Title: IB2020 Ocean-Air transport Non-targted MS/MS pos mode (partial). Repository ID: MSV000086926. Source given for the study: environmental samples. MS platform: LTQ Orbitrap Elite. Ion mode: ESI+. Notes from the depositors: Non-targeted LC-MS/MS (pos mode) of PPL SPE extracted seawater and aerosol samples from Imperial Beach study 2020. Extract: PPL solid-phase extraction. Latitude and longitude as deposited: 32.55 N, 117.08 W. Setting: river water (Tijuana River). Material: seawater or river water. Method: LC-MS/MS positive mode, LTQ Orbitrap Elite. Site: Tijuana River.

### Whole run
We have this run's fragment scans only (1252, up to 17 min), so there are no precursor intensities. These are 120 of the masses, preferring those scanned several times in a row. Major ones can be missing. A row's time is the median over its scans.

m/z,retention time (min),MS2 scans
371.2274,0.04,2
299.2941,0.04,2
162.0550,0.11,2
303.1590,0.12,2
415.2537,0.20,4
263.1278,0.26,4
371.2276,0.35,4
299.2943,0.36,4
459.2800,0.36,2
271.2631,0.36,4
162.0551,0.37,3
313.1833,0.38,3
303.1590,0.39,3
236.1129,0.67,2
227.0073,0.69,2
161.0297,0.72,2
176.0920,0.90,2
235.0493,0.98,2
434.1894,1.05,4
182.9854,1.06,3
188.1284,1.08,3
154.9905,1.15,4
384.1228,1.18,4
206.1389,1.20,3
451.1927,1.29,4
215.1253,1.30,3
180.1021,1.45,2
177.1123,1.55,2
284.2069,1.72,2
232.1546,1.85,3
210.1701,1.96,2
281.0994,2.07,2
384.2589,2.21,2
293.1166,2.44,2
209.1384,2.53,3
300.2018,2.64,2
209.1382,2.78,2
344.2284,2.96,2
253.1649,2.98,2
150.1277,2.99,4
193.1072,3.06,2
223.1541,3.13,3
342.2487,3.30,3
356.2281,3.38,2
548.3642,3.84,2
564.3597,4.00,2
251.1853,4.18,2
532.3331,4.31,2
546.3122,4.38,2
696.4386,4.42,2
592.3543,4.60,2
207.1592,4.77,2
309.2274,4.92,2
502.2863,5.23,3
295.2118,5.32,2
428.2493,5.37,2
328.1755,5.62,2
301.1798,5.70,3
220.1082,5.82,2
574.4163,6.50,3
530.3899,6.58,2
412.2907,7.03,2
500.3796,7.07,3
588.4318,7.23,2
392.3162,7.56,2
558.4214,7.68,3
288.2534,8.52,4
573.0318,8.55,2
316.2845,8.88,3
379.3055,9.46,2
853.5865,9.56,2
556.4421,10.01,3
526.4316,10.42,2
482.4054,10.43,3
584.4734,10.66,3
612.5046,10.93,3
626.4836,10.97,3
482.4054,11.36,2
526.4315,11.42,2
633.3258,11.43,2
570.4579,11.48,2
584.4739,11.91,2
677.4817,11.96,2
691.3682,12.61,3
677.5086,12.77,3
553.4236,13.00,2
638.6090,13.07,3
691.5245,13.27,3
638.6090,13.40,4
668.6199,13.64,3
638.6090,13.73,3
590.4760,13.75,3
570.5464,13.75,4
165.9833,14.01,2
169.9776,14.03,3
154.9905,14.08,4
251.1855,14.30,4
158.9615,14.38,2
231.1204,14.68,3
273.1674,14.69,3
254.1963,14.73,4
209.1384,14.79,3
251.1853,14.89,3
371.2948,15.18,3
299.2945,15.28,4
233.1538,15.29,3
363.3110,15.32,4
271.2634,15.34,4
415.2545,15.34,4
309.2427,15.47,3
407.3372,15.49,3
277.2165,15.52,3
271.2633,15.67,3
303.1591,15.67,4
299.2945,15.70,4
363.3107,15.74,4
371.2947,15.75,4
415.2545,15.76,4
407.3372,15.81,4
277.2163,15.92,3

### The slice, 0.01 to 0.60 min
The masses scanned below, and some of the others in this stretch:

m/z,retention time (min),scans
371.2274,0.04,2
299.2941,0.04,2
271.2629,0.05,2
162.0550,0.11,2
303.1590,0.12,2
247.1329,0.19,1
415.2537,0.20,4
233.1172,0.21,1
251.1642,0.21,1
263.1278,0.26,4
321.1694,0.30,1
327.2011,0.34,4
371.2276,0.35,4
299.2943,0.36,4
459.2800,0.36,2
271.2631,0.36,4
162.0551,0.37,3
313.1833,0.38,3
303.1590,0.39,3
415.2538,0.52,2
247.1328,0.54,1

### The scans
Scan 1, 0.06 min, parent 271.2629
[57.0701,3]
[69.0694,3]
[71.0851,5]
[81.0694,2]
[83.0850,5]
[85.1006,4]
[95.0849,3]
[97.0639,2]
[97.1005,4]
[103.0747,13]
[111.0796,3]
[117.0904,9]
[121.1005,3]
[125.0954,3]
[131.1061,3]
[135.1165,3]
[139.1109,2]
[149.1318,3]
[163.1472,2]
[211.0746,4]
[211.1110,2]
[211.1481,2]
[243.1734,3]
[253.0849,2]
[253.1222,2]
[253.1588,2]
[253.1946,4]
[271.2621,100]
Likely formula C17H34O2 ([M+H]+, ion C17H35O2+). Estimated probability 0.98.
Fragment ions: 57.0701 C4H9+; 69.0694 C5H9+; 71.0851 C5H11+; 81.0694 C6H9+; 83.0850 C6H11+; 85.1006 C6H13+; 95.0849 C7H11+; 97.0639 C6H9O+; 97.1005 C7H13+; 103.0747 C5H11O2+; 111.0796 C7H11O+; 117.0904 C6H13O2+; 121.1005 C9H13+; 125.0954 C8H13O+; 131.1061 C7H15O2+; 135.1165 C10H15+; 139.1109 C9H15O+; 149.1318 C11H17+; 271.2621 precursor

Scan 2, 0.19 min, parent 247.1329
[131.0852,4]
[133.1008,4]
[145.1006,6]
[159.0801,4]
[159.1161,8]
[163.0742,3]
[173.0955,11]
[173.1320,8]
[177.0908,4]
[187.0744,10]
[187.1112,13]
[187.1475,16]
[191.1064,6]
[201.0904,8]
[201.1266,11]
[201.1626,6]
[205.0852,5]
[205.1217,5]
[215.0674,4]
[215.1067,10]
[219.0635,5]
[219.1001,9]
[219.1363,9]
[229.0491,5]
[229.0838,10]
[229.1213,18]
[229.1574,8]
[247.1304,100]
The ion is C15H19O3+. Estimated probability 1.00.
Fragment ions: 131.0852 C10H11+; 145.1006 C11H13+; 159.0801 C11H11O+; 159.1161 C12H15+; 163.0742 C10H11O2+; 173.0955 C12H13O+; 173.1320 C13H17+; 177.0908 C11H13O2+; 187.0744 C12H11O2+; 187.1112 C13H15O+; 191.1064 C12H15O2+; 201.0904 C13H13O2+; 201.1266 C14H17O+; 205.0852 C12H13O3+; 205.1217 C13H17O2+; 215.1067 C14H15O2+; 219.1001 C13H15O3+; 219.1363 C14H19O2+; 229.1213 C15H17O2+; 247.1304 precursor

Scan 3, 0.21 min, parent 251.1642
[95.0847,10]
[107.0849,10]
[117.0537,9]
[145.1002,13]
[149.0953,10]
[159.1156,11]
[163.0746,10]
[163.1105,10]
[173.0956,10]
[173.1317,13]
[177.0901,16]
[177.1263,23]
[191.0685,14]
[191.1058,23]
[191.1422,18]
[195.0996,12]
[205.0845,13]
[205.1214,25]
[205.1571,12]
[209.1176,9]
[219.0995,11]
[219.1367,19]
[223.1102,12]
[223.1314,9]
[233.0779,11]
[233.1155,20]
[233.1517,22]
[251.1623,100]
The ion is C15H23O3+. Estimated probability 1.00.
Fragment ions: 95.0847 C7H11+; 107.0849 C8H11+; 117.0537 C5H9O3+; 145.1002 C11H13+; 149.0953 C10H13O+; 159.1156 C12H15+; 163.0746 C10H11O2+; 163.1105 C11H15O+; 173.0956 C12H13O+; 173.1317 C13H17+; 177.0901 C11H13O2+; 177.1263 C12H17O+; 191.1058 C12H15O2+; 191.1422 C13H19O+; 205.1214 C13H17O2+; 205.1571 C14H21O+; 219.1367 C14H19O2+; 223.1314 C13H19O3+; 233.1517 C15H21O2+; 251.1623 precursor

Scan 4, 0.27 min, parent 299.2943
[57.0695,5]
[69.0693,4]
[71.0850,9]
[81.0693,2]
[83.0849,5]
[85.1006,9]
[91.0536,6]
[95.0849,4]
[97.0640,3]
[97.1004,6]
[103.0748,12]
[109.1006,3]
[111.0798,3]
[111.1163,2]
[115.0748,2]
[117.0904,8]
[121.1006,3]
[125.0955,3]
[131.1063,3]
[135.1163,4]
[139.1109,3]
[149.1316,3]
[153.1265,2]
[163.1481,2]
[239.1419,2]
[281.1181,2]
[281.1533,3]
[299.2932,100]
Likely formula C19H38O2 ([M+H]+, ion C19H39O2+). Estimated probability 0.98.
Fragment ions: 57.0695 C4H9+; 69.0693 C5H9+; 71.0850 C5H11+; 81.0693 C6H9+; 83.0849 C6H11+; 85.1006 C6H13+; 95.0849 C7H11+; 97.0640 C6H9O+; 97.1004 C7H13+; 103.0748 C5H11O2+; 109.1006 C8H13+; 111.0798 C7H11O+; 111.1163 C8H15+; 115.0748 C6H11O2+; 117.0904 C6H13O2+; 121.1006 C9H13+; 125.0955 C8H13O+; 131.1063 C7H15O2+; 135.1163 C10H15+; 139.1109 C9H15O+; 149.1316 C11H17+; 153.1265 C10H17O+; 163.1481 C12H19+; 299.2932 precursor
Ranked candidates for C19H38O2 [M+H]+: Methyl stearate, CCCCCCCCCCCCCCCCCC(=O)OC: 0.20; none of these: 0.80

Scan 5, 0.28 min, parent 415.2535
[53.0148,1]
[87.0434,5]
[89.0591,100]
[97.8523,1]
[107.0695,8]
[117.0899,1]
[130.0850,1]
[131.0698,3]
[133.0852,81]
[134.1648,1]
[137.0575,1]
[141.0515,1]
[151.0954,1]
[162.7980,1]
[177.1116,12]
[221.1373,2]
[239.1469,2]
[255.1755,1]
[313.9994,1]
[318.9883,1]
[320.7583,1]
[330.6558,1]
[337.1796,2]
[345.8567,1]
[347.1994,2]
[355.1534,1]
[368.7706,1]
Formula C18H38O10, ion [M+H]+. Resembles Nonaethylene glycol (OCCOCCOCCOCCOCCOCCOCCOCCOCCO) but not peak for peak; possibly an isomer.
Fragment ions: 87.0434 C4H7O2+; 89.0591 C4H9O2+; 107.0695 C4H11O3+; 131.0698 C6H11O3+; 177.1116 C8H17O4+; 221.1373 C10H21O5+; 239.1469 C10H23O6+

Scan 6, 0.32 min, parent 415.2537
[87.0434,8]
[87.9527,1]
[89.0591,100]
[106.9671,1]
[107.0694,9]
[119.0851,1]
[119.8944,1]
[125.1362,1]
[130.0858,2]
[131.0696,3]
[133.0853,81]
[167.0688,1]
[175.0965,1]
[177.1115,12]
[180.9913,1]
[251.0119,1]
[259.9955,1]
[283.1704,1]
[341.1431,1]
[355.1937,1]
[M+H]+ of C18H38O10. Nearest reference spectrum Nonaethylene glycol, OCCOCCOCCOCCOCCOCCOCCOCCOCCO; the fit is partial, so an isomer is as likely.
Fragment ions: 87.0434 C4H7O2+; 89.0591 C4H9O2+; 107.0694 C4H11O3+; 131.0696 C6H11O3+; 175.0965 C8H15O4+; 177.1115 C8H17O4+

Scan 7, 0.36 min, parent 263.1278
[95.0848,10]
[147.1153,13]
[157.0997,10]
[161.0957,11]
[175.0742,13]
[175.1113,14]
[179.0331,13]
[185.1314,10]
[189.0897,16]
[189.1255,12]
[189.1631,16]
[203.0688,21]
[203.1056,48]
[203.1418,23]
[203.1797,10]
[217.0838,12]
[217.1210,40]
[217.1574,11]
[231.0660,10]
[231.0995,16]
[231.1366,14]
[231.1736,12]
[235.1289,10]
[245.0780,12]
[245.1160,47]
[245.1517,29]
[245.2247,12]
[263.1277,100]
The ion is C15H19O4+. Estimated probability 1.00.
Fragment ions: 95.0848 C7H11+; 147.1153 C11H15+; 157.0997 C12H13+; 161.0957 C11H13O+; 175.0742 C11H11O2+; 175.1113 C12H15O+; 179.0331 C9H7O4+; 185.1314 C14H17+; 189.0897 C12H13O2+; 203.0688 C12H11O3+; 203.1056 C13H15O2+; 217.1210 C14H17O2+; 245.1160 C15H17O3+; 263.1277 precursor

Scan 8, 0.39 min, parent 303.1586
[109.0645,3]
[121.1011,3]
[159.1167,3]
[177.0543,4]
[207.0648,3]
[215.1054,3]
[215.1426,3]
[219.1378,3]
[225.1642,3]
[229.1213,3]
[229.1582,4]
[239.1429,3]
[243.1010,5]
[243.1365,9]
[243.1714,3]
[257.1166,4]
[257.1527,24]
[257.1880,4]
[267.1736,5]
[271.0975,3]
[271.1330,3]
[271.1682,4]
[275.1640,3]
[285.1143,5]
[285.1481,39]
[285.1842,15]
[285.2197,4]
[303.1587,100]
The ion is C18H23O4+. Estimated probability 0.99.
Fragment ions: 109.0645 C7H9O+; 121.1011 C9H13+; 159.1167 C12H15+; 177.0543 C10H9O3+; 207.0648 C11H11O4+; 215.1054 C14H15O2+; 215.1426 C15H19O+; 219.1378 C14H19O2+; 229.1213 C15H17O2+; 229.1582 C16H21O+; 239.1429 C17H19O+; 243.1010 C15H15O3+; 243.1365 C16H19O2+; 257.1166 C16H17O3+; 257.1527 C17H21O2+; 285.1481 C18H21O3+; 303.1587 precursor

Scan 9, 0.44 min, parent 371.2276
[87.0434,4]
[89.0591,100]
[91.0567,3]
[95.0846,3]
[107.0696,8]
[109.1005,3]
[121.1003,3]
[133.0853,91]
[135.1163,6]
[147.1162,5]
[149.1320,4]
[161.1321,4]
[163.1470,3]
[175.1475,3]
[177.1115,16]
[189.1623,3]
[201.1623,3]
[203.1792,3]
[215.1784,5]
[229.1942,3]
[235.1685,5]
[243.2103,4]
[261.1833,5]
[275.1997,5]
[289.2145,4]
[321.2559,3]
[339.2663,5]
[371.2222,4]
[M+H]+ of C16H34O9; probably Octaethylene glycol, OCCOCCOCCOCCOCCOCCOCCOCCO or a near isomer. Estimated probability 0.90. Likely class: Organooxygen compounds.
Fragment ions: 89.0591 C4H9O2+; 107.0696 C4H11O3+; 135.1163 C10H15+; 147.1162 C11H15+; 149.1320 C11H17+; 177.1115 C8H17O4+; 235.1685 C15H23O2+; 371.2222 precursor
Ranked candidates for C16H34O9 [M+H]+: Octaethylene glycol, OCCOCCOCCOCCOCCOCCOCCOCCO: 0.44; none of these: 0.56

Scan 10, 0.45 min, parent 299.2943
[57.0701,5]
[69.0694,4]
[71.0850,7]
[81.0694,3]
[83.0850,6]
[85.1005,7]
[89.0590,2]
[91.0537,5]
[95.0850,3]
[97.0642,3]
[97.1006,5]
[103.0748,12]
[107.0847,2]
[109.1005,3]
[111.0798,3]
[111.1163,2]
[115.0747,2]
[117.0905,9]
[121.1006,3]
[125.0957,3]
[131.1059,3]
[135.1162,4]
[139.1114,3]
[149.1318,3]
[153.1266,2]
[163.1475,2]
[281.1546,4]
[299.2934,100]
Likely formula C19H38O2 ([M+H]+, ion C19H39O2+). Estimated probability 0.98.
Fragment ions: 57.0701 C4H9+; 69.0694 C5H9+; 71.0850 C5H11+; 81.0694 C6H9+; 83.0850 C6H11+; 85.1005 C6H13+; 95.0850 C7H11+; 97.0642 C6H9O+; 97.1006 C7H13+; 103.0748 C5H11O2+; 107.0847 C8H11+; 109.1005 C8H13+; 111.0798 C7H11O+; 111.1163 C8H15+; 115.0747 C6H11O2+; 117.0905 C6H13O2+; 121.1006 C9H13+; 125.0957 C8H13O+; 131.1059 C7H15O2+; 135.1162 C10H15+; 139.1114 C9H15O+; 149.1318 C11H17+; 153.1266 C10H17O+; 163.1475 C12H19+; 299.2934 precursor
Ranked candidates for C19H38O2 [M+H]+: Methyl stearate, CCCCCCCCCCCCCCCCCC(=O)OC: 0.20; none of these: 0.80

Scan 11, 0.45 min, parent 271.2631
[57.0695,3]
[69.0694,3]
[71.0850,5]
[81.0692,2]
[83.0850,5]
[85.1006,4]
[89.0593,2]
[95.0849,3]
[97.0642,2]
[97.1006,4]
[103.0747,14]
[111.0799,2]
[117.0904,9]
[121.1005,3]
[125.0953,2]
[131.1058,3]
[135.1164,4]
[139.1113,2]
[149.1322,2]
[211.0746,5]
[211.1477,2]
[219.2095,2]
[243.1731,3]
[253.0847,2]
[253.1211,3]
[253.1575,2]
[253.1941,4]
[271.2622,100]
Likely formula C17H34O2 ([M+H]+, ion C17H35O2+). Estimated probability 0.99.
Fragment ions: 57.0695 C4H9+; 69.0694 C5H9+; 71.0850 C5H11+; 81.0692 C6H9+; 83.0850 C6H11+; 85.1006 C6H13+; 95.0849 C7H11+; 97.0642 C6H9O+; 97.1006 C7H13+; 103.0747 C5H11O2+; 111.0799 C7H11O+; 117.0904 C6H13O2+; 121.1005 C9H13+; 125.0953 C8H13O+; 131.1058 C7H15O2+; 135.1164 C10H15+; 139.1113 C9H15O+; 149.1322 C11H17+; 219.2095 C16H27+; 271.2622 precursor
Ranked candidates for C17H34O2 [M+H]+: Methyl hexadecanoate, CCCCCCCCCCCCCCCC(=O)OC: 0.13; none of these: 0.87

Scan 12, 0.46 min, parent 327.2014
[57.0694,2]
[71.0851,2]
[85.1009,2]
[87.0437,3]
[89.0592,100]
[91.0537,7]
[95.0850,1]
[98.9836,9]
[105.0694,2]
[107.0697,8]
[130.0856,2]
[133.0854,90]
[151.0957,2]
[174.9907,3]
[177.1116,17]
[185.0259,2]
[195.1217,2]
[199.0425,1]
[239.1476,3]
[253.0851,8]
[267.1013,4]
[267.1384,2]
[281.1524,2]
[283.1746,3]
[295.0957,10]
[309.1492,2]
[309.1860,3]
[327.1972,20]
[M+H]+ of C14H30O8; probably heptaethylene glycol, OCCOCCOCCOCCOCCOCCOCCO or a near isomer. Estimated probability 0.83.
Fragment ions: 89.0592 C4H9O2+; 91.0537 C7H7+; 107.0697 C4H11O3+; 177.1116 C8H17O4+; 327.1972 precursor
Ranked candidates for C14H30O8 [M+H]+: heptaethylene glycol, OCCOCCOCCOCCOCCOCCOCCO: 0.44; none of these: 0.56

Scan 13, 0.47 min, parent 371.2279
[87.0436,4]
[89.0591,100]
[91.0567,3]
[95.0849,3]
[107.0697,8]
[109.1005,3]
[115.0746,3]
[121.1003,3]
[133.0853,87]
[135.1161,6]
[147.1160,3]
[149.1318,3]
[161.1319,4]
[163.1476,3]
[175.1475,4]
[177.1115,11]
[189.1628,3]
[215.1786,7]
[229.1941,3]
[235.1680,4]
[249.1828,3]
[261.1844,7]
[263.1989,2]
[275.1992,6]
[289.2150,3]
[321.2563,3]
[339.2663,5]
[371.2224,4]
[M+H]+ of C16H34O9; probably Octaethylene glycol, OCCOCCOCCOCCOCCOCCOCCOCCO or a near isomer. Estimated probability 0.89.
Fragment ions: 89.0591 C4H9O2+; 107.0697 C4H11O3+; 135.1161 C10H15+; 177.1115 C8H17O4+; 235.1680 C15H23O2+; 371.2224 precursor
Ranked candidates for C16H34O9 [M+H]+: Octaethylene glycol, OCCOCCOCCOCCOCCOCCOCCOCCO: 0.44; none of these: 0.56

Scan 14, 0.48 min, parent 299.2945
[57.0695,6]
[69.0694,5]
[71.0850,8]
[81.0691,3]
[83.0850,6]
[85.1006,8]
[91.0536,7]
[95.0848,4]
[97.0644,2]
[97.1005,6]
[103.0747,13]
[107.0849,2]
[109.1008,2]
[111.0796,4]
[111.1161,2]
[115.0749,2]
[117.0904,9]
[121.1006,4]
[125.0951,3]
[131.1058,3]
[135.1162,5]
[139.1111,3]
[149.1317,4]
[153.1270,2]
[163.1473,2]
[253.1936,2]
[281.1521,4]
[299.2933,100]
Likely formula C19H38O2 ([M+H]+, ion C19H39O2+). Estimated probability 0.98.
Fragment ions: 57.0695 C4H9+; 69.0694 C5H9+; 71.0850 C5H11+; 81.0691 C6H9+; 83.0850 C6H11+; 85.1006 C6H13+; 95.0848 C7H11+; 97.0644 C6H9O+; 97.1005 C7H13+; 103.0747 C5H11O2+; 107.0849 C8H11+; 109.1008 C8H13+; 111.0796 C7H11O+; 111.1161 C8H15+; 115.0749 C6H11O2+; 117.0904 C6H13O2+; 121.1006 C9H13+; 125.0951 C8H13O+; 131.1058 C7H15O2+; 135.1162 C10H15+; 139.1111 C9H15O+; 149.1317 C11H17+; 153.1270 C10H17O+; 163.1473 C12H19+; 299.2933 precursor
Ranked candidates for C19H38O2 [M+H]+: Methyl stearate, CCCCCCCCCCCCCCCCCC(=O)OC: 0.20; none of these: 0.80

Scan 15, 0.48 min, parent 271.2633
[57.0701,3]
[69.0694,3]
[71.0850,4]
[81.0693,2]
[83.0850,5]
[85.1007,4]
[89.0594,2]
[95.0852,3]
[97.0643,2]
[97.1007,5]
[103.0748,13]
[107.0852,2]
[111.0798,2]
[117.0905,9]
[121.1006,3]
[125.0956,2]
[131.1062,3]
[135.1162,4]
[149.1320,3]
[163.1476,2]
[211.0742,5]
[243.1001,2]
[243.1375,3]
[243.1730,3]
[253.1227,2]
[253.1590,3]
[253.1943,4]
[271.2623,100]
Likely formula C17H34O2 ([M+H]+, ion C17H35O2+). Estimated probability 0.99. Likely class: Fatty Acyls.
Fragment ions: 57.0701 C4H9+; 69.0694 C5H9+; 71.0850 C5H11+; 81.0693 C6H9+; 83.0850 C6H11+; 85.1007 C6H13+; 95.0852 C7H11+; 97.0643 C6H9O+; 97.1007 C7H13+; 103.0748 C5H11O2+; 107.0852 C8H11+; 111.0798 C7H11O+; 117.0905 C6H13O2+; 121.1006 C9H13+; 125.0956 C8H13O+; 131.1062 C7H15O2+; 135.1162 C10H15+; 149.1320 C11H17+; 271.2623 precursor
Ranked candidates for C17H34O2 [M+H]+: Methyl hexadecanoate, CCCCCCCCCCCCCCCC(=O)OC: 0.13; none of these: 0.87

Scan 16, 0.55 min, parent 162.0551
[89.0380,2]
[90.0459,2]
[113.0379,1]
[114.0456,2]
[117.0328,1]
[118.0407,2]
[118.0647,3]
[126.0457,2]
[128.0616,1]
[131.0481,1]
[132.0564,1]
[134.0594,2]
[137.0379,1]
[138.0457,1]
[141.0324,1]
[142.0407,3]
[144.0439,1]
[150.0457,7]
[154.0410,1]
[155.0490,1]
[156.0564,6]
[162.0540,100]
The ion is C9H8NO2+.

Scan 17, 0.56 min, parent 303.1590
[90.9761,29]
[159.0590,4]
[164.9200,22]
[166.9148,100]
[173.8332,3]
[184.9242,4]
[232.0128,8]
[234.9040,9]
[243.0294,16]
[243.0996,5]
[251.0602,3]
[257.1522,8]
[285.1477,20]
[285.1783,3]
The ion is C18H23O4+. This scan alone may not settle the call.

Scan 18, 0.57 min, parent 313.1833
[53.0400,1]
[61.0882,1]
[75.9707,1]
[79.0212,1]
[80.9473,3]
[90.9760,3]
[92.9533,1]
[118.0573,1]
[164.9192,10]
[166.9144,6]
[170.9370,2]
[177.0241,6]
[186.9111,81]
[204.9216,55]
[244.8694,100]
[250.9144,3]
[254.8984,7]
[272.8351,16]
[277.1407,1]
The ion is C17H29O3S+. This scan alone may not settle the call. Some main peaks are unassigned, so the spectrum may be mixed.

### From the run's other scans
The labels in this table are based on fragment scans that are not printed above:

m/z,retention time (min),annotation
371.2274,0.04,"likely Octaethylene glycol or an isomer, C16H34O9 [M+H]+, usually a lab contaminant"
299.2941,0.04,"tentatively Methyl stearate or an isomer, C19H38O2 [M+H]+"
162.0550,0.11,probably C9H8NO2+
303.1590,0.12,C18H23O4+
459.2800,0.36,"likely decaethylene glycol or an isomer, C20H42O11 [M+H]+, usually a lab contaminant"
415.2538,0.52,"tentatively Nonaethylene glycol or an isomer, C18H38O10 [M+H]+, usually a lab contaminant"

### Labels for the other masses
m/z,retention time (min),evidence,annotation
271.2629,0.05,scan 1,probably C17H34O2 [M+H]+
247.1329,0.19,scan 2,C15H19O3+
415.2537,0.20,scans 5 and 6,"tentatively Nonaethylene glycol or an isomer, C18H38O10 [M+H]+, usually a lab contaminant"
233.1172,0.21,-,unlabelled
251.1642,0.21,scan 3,C15H23O3+
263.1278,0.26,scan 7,C15H19O4+
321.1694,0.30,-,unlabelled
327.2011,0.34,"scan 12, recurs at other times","likely heptaethylene glycol or an isomer, C14H30O8 [M+H]+, usually a lab contaminant (perhaps background, or a peak's tail)"
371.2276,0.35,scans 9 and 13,"likely Octaethylene glycol or an isomer, C16H34O9 [M+H]+, usually a lab contaminant"
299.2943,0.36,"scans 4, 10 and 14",probably C19H38O2 [M+H]+
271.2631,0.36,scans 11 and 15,probably C17H34O2 [M+H]+
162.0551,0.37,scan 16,probably C9H8NO2+
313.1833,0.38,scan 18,probably C17H29O3S+ (the spectrum may be mixed)
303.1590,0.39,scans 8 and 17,C18H23O4+
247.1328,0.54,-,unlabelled